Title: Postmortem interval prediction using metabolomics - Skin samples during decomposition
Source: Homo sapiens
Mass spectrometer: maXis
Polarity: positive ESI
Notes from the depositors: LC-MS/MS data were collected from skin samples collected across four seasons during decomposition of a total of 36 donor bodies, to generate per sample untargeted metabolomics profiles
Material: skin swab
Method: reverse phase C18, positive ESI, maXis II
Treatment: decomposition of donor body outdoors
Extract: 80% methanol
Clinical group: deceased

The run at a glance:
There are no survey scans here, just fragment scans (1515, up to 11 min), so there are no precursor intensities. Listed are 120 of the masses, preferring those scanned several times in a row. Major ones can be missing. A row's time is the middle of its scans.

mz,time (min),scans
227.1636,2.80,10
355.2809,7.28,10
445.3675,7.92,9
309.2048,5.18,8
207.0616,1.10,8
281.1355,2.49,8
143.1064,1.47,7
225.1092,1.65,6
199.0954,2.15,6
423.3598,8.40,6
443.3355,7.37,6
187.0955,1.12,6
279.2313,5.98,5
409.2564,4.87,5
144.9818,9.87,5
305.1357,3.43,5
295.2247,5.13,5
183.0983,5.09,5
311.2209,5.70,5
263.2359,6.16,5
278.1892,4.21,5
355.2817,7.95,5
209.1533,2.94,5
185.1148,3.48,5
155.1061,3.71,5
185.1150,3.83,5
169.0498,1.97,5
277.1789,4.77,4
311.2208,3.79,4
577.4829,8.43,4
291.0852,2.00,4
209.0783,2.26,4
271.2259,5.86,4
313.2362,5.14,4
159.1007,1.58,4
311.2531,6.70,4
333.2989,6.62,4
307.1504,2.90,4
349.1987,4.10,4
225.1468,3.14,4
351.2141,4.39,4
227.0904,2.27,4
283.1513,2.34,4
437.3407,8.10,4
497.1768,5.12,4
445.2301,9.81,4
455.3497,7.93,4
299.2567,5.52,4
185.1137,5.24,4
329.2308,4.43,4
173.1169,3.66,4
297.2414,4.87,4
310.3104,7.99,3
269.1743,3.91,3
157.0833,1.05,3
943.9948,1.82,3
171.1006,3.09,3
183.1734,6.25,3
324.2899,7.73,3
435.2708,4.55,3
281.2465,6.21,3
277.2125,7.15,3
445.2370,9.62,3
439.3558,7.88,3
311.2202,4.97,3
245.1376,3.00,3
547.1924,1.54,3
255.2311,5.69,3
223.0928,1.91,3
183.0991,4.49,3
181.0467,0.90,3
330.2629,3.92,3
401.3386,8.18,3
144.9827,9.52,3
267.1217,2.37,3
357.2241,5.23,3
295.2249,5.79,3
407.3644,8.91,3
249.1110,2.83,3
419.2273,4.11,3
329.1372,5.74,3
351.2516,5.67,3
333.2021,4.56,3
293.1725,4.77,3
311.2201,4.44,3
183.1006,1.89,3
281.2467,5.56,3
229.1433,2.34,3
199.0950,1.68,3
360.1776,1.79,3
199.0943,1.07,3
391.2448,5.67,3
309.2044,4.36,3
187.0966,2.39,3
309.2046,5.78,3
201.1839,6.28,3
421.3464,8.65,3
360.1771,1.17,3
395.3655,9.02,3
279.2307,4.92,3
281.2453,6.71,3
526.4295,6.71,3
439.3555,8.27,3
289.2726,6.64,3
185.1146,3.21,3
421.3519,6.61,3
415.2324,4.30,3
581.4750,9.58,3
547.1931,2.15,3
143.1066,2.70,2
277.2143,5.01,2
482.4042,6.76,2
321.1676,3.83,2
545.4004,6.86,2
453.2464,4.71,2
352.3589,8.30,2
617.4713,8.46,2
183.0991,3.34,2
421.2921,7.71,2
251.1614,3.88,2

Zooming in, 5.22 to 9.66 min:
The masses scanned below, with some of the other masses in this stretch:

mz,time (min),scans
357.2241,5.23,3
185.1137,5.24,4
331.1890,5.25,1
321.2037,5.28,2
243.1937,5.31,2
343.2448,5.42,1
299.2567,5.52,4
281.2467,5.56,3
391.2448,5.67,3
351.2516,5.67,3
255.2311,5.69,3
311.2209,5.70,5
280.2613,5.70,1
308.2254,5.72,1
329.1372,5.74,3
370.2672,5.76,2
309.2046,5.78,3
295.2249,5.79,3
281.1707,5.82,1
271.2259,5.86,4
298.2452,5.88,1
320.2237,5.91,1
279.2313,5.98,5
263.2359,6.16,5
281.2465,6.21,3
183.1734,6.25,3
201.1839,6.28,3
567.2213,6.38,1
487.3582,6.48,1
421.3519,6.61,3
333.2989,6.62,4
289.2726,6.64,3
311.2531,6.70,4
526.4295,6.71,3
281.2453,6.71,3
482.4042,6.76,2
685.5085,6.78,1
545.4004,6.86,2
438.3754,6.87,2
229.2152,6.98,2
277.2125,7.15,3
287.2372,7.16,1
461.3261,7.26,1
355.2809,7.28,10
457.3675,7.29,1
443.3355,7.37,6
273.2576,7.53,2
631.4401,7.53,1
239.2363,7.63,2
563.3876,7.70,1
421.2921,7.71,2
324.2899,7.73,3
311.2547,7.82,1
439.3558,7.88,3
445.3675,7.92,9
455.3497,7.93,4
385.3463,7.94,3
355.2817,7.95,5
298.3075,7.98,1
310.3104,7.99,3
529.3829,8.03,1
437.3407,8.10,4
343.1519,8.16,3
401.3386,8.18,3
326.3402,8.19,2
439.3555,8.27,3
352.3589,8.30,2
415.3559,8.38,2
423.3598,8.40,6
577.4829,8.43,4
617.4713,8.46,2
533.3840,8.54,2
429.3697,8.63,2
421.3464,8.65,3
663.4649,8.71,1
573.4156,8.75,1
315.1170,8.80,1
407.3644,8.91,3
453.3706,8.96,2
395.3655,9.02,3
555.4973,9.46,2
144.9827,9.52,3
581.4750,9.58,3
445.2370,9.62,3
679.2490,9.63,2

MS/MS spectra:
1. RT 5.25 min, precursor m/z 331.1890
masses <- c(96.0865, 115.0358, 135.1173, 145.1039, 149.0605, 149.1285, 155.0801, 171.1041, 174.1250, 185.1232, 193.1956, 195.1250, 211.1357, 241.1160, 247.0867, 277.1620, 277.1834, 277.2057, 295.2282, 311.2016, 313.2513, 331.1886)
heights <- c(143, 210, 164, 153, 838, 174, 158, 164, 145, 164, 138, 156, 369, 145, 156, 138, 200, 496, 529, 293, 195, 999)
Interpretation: Best ion formula, uncertain: C20H27O4+. A better scan would help confirm this. Some main peaks are unassigned, so the spectrum may be mixed.

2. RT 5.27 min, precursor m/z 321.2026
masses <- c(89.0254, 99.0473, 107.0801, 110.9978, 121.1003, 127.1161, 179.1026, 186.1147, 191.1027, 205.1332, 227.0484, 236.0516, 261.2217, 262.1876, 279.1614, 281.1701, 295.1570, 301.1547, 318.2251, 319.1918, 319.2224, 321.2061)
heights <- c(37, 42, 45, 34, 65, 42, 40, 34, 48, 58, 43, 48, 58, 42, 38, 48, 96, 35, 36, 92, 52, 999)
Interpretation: Fragments with one fitting formula: 107.0801 C3H11N2O2+. Formula: undetermined. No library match.

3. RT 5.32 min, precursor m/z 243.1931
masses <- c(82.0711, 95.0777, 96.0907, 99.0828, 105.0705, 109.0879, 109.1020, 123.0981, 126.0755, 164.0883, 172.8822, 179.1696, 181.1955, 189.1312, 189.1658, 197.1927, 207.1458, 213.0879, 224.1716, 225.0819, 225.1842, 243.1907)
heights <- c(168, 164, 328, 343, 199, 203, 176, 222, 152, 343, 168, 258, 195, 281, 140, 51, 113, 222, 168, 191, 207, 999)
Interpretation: Neutral losses: H2O to 225.1842. Formula: undetermined. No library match.

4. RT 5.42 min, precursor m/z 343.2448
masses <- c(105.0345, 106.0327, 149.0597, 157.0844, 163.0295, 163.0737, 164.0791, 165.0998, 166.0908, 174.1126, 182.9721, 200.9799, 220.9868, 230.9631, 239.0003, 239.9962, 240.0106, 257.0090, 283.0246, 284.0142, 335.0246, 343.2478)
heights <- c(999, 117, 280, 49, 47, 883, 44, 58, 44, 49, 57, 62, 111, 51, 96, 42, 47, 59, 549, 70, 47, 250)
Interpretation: Best ion formula, uncertain: C19H35O5+. This spectrum alone may not be enough to confirm it.
Peak formulas, by exact mass:
- 343.2478: C19H35O5+ (precursor)
- 163.0737: C10H11O2+
- 157.0844: C8H13O3+
- 149.0597: C9H9O2+
- 105.0345: C7H5O+
Structure candidates for C19H34O5 [M+H]+, most likely first:
- 2,2,14,14-tetramethyl-8-oxopentadecanedioic acid, CC(C)(CCCCCC(=O)CCCCCC(C)(C)C(=O)O)C(=O)O: 0.18
- not listed: 0.82

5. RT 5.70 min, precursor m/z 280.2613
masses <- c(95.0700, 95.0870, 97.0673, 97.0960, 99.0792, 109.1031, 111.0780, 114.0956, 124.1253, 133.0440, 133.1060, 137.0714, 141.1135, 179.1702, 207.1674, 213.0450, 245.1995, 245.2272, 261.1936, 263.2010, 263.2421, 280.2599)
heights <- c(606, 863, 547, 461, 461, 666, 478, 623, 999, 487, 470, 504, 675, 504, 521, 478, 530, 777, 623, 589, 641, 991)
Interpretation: Best ion formula, uncertain: C18H34NO+.

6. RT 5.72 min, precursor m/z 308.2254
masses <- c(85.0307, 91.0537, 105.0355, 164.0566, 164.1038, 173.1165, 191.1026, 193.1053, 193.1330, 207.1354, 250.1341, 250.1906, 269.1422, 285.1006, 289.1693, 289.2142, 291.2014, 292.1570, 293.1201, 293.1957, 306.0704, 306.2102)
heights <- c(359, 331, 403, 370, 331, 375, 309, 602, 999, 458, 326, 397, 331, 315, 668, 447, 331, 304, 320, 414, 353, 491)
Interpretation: Neutral losses: NH3 to 291.2014. Formula: undetermined. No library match.

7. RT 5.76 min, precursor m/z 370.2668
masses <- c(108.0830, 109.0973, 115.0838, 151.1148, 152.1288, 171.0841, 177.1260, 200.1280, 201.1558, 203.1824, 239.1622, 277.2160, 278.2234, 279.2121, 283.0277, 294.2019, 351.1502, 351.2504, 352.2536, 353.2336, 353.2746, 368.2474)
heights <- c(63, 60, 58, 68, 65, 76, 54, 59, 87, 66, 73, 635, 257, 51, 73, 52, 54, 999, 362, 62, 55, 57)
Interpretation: Best ion formula, uncertain: C21H37O5+. What was isolated is the M+1 isotope of that ion.

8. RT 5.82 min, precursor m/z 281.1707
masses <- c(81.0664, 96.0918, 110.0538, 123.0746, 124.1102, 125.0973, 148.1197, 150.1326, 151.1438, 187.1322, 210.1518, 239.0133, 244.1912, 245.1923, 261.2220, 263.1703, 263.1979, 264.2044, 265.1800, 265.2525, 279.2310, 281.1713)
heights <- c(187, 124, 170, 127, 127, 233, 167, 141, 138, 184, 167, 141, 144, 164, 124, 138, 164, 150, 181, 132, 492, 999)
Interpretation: Best ion formula, uncertain: C14H26NaO4+. Some main peaks are unassigned, so the spectrum may be mixed.

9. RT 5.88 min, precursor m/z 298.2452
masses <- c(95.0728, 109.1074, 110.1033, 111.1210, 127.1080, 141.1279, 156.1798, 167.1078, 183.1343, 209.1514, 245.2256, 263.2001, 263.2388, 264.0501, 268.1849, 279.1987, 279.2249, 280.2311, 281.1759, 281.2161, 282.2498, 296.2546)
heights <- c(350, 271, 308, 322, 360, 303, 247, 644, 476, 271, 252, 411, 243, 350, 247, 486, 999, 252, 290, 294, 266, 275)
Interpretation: Formula: undetermined. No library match.

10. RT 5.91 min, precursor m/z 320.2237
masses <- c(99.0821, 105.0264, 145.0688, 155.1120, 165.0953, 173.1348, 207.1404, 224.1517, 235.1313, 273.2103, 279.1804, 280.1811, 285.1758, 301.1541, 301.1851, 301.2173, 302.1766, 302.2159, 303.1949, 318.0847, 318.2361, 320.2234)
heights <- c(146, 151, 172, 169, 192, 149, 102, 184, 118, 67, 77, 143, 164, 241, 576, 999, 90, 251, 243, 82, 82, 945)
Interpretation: Neutral losses: H2O to 302.2159. Fragments with one fitting formula: 99.0821 C6H11O+. Formula: undetermined. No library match.

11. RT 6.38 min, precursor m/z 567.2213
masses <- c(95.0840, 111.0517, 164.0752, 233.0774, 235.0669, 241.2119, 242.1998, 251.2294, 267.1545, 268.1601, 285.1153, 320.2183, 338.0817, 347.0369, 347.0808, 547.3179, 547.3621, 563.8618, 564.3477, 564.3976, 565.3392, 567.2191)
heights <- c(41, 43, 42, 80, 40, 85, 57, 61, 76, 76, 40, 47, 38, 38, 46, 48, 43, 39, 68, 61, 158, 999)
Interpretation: Best ion formula, uncertain: C29H36NaO10+. A better scan would help confirm this.

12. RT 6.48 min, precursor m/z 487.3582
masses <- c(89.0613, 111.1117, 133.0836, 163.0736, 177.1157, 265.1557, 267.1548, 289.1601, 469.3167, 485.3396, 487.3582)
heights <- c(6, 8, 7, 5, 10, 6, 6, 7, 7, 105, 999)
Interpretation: Best ion formula, uncertain: C25H52NaO7+. Another ion of the same compound would help confirm this.

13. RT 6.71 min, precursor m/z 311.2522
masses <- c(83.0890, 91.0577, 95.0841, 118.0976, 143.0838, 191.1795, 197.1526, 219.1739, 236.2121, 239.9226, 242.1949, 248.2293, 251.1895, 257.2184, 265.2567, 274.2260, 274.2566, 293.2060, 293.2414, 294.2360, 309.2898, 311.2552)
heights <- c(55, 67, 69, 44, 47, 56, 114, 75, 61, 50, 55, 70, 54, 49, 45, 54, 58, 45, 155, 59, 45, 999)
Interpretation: Best ion formula, uncertain: C17H36NaO3+. Another ion of the same compound would help confirm this.

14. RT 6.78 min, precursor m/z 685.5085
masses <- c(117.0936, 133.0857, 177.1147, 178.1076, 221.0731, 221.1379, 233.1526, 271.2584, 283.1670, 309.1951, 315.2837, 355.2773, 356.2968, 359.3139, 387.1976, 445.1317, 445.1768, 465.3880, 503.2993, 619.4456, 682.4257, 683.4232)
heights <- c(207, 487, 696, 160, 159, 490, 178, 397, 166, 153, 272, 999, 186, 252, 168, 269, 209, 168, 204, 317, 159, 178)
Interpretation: Best ion formula, uncertain: C35H73O12+. A better scan would help confirm this. Some main peaks are unassigned, so the spectrum may be mixed.

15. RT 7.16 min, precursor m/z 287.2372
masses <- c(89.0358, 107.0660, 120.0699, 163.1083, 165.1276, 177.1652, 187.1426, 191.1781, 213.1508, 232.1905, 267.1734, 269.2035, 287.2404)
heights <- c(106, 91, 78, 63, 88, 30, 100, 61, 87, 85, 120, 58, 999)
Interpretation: Best ion formula, uncertain: C20H31O+. A better scan would help confirm this.

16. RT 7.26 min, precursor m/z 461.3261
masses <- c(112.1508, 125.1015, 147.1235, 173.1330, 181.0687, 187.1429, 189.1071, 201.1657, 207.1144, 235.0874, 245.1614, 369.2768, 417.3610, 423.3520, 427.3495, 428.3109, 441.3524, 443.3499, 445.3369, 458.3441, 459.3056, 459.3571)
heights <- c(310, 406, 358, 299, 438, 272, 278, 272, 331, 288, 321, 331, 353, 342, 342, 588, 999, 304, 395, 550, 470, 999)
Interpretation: Fragments with one fitting formula: 147.1235 C5H15N4O+. Formula: undetermined. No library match.

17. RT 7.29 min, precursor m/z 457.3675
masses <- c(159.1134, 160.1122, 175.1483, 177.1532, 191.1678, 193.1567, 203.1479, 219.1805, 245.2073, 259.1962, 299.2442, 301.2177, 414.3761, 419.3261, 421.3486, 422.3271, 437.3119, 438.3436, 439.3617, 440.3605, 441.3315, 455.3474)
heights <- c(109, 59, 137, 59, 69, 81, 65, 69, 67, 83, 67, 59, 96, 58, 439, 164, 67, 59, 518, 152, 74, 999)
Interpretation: Ion formula C30H49O3+; adduct and structure open.

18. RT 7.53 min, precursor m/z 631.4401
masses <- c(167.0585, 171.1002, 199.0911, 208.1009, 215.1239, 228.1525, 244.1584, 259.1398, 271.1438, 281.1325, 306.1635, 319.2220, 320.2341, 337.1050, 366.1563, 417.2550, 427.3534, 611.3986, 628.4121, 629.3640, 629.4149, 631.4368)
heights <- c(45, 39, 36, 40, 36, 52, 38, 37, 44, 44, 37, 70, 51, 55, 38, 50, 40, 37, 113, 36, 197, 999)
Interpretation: Best ion formula, uncertain: C32H64NaO10+. Another ion of the same compound would help confirm this.

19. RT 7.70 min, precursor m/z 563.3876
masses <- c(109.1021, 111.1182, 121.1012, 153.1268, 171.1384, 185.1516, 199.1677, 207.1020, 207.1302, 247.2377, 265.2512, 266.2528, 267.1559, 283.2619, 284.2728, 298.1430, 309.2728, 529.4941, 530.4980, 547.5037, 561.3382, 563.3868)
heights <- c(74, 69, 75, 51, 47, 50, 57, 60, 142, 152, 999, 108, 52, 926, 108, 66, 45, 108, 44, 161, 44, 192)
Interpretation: Best ion formula, uncertain: C33H55O7+.
Peak formulas, by exact mass:
- 283.2619: C18H35O2+
- 265.2512: C18H33O+
- 207.1020: C12H15O3+
- 199.1677: C12H23O2+
- 171.1384: C10H19O2+
- 153.1268: C10H17O+
- 121.1012: C9H13+
- 111.1182: C8H15+
- 109.1021: C8H13+

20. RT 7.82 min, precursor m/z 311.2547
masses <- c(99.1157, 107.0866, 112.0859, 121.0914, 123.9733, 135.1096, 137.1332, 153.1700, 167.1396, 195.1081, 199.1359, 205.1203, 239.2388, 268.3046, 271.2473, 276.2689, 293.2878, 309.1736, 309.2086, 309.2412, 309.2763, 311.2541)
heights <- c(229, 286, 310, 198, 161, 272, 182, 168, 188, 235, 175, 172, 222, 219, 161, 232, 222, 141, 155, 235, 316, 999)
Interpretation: Fragments with one fitting formula: 137.1332 C10H17+, 107.0866 C8H11+, 99.1157 C7H15+. Formula: undetermined. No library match.

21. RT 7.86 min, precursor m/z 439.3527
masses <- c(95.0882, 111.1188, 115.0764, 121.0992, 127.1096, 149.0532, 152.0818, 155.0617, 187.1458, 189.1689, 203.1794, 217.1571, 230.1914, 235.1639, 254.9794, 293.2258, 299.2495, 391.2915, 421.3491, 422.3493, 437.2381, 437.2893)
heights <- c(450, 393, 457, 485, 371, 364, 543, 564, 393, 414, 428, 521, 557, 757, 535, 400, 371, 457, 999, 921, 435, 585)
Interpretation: Best ion formula, uncertain: C30H47O2+. A better scan would help confirm this. Some main peaks are unassigned, so the spectrum may be mixed.

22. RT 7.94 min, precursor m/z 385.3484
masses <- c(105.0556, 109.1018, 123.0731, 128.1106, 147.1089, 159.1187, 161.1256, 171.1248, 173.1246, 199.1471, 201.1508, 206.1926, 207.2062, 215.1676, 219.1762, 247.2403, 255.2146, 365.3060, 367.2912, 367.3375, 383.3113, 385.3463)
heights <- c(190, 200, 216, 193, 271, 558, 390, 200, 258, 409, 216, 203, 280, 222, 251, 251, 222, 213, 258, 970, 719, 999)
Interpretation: Best ion formula, uncertain: C27H45O+. A better scan would help confirm this. Some main peaks are unassigned, so the spectrum may be mixed.

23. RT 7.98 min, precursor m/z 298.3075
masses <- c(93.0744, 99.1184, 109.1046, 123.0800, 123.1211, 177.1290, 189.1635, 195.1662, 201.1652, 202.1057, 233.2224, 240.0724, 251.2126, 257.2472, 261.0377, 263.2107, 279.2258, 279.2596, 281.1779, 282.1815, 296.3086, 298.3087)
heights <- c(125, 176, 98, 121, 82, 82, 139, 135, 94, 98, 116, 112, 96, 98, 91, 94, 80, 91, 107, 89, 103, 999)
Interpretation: Best ion formula, uncertain: C19H40NO+. A better scan would help confirm this.

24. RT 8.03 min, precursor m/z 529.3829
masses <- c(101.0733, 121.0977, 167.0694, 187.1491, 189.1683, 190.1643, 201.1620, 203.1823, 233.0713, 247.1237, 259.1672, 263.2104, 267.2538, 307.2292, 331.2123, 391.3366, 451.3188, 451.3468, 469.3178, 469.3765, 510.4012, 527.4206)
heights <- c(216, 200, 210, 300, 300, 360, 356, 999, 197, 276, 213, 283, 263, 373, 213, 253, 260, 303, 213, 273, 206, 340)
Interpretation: Best ion formula, uncertain: C33H53O5+. A better scan would help confirm this. Some main peaks are unassigned, so the spectrum may be mixed.

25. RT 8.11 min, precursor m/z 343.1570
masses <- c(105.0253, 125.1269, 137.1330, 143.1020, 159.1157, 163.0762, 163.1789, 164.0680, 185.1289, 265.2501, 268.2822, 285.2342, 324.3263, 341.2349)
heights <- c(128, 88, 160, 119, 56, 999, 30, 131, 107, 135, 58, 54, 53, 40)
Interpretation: [M+H]+ of C20H22O5; best candidate, uncertain: Di(propylene glycol) dibenzoate, CC(COCC(C)OC(=O)c1ccccc1)OC(=O)c1ccccc1. A better scan would help confirm this.
Peak formulas, by exact mass:
- 163.0762: C10H11O2+
- 159.1157: C12H15+
- 137.1330: C10H17+
Structure candidates for C20H22O5 [M+H]+, most likely first:
- Di(propylene glycol) dibenzoate, CC(COCC(C)OC(=O)c1ccccc1)OC(=O)c1ccccc1: 0.69
- 2-(2-benzoyloxypropoxy)propyl benzoate, CC(COC(=O)c1ccccc1)OCC(C)OC(=O)c1ccccc1: 0.05
- 3-(2-benzoyloxypropoxy)propyl benzoate, CC(COCCCOC(=O)c1ccccc1)OC(=O)c1ccccc1: 0.03
- not listed: 0.23

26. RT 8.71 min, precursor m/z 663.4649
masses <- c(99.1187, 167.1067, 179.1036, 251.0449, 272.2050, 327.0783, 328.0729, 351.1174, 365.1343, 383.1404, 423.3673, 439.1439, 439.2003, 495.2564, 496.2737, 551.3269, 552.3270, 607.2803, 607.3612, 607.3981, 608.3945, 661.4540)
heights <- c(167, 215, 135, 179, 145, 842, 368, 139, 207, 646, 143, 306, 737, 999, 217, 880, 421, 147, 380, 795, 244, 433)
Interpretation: Formula: undetermined. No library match.

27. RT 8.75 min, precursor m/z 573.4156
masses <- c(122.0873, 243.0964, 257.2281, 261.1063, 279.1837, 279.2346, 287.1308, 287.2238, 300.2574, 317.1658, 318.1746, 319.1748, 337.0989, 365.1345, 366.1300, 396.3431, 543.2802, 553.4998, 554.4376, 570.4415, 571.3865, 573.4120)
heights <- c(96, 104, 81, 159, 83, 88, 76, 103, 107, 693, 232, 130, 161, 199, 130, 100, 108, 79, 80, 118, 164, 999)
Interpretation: Best ion formula, uncertain: C33H58NaO6+. A better scan would help confirm this. Some main peaks are unassigned, so the spectrum may be mixed.

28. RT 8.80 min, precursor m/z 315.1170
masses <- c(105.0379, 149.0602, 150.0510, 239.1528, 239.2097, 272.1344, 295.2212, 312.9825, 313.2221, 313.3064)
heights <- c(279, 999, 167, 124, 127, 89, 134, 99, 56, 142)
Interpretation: [M+Na]+ of C16H20O5; best candidate, uncertain: 2-[2-(2-prop-2-ynoxyethoxy)ethoxy]ethyl benzoate, C#CCOCCOCCOCCOC(=O)c1ccccc1. A better scan would help confirm this.
Peak formulas, by exact mass:
- 149.0602: C9H9O2+
Structure candidates for C16H20O5 [M+Na]+, most likely first:
- 2-[2-(2-prop-2-ynoxyethoxy)ethoxy]ethyl benzoate, C#CCOCCOCCOCCOC(=O)c1ccccc1: 0.59
- not listed: 0.41

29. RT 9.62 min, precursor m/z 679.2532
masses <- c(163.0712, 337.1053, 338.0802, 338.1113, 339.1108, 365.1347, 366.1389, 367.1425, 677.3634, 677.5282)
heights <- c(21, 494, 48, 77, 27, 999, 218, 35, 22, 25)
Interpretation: Candidate ion formulas, none certain: C40H39O10+ 0.32; C31H44NaO15+ 0.10. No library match.

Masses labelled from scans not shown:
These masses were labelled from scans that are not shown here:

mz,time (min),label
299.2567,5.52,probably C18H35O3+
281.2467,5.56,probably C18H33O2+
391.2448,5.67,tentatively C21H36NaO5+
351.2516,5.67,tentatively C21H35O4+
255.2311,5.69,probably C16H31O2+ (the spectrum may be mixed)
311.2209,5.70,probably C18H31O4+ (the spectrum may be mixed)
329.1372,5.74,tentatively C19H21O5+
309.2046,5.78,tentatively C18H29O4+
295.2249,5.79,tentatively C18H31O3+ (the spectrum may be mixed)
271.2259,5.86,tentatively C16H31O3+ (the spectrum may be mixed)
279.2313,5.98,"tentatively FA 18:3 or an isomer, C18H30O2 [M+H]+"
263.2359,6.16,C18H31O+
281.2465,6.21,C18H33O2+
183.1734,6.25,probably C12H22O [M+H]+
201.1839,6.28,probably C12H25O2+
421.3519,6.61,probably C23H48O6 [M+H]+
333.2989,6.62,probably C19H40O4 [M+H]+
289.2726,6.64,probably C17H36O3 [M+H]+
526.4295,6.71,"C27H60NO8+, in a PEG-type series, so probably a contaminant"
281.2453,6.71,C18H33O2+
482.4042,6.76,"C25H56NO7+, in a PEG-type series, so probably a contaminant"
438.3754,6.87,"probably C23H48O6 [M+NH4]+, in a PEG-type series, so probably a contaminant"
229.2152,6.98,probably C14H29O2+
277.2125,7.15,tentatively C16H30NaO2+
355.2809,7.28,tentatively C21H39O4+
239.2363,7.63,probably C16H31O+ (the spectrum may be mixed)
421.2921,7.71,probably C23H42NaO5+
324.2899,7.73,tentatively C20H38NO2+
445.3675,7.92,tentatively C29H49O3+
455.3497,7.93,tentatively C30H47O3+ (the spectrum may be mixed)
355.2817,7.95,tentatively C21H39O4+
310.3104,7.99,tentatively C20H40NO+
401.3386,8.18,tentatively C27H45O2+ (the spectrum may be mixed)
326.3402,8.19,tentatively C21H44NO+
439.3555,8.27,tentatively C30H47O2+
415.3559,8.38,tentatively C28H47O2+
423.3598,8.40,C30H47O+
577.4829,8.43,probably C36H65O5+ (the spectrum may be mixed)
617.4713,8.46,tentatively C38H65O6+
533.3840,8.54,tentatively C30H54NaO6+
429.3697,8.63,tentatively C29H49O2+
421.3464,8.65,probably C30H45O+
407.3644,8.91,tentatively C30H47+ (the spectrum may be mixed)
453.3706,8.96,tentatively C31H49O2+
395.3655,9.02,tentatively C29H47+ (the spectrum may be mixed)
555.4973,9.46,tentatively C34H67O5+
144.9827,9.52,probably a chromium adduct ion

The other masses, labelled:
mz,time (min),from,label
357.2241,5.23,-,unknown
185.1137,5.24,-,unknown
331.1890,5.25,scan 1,tentatively C20H27O4+ (the spectrum may be mixed)
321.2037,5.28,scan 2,unknown
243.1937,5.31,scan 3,unknown
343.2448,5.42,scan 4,tentatively C19H35O5+
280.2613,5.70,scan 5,tentatively C18H34NO+
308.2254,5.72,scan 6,unknown
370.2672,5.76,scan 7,perhaps an isotope peak of C21H37O5+
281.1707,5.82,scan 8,tentatively C14H26NaO4+ (the spectrum may be mixed)
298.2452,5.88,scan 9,unknown
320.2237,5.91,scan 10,unknown
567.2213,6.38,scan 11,tentatively C29H36NaO10+
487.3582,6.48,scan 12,tentatively C25H52NaO7+
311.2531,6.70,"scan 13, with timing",probably [M+Na]+ of the molecule that gives 289.2726 (C17H36O3)
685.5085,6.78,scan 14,tentatively C35H73O12+ (the spectrum may be mixed)
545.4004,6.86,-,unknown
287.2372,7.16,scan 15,tentatively C20H31O+
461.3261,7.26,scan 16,unknown
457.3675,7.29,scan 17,probably C30H49O3+
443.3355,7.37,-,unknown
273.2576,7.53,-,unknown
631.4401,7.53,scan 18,tentatively C32H64NaO10+
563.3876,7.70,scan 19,tentatively C33H55O7+
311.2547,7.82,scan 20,unknown
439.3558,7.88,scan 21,tentatively C30H47O2+ (the spectrum may be mixed)
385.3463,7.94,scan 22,tentatively C27H45O+ (the spectrum may be mixed)
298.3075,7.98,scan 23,tentatively C19H40NO+
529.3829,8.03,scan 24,tentatively C33H53O5+ (the spectrum may be mixed)
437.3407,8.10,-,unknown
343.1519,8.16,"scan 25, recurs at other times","tentatively Di(propylene glycol) dibenzoate, C20H22O5 [M+H]+, usually a lab contaminant (perhaps background, or a peak's tail)"
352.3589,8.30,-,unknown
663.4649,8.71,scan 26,unknown
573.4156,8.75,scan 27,tentatively C33H58NaO6+ (the spectrum may be mixed)
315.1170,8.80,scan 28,"tentatively 2-[2-(2-prop-2-ynoxyethoxy)ethoxy]ethyl benzoate, C16H20O5 [M+Na]+, usually a lab contaminant"
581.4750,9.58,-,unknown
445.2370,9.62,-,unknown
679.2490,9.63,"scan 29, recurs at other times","unknown (perhaps background, or a peak's tail)"

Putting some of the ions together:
- At 6.64 min, 2 masses probably come from one molecule, C17H36O3: 289.2726 [M+H]+ and 311.2531 [M+Na]+.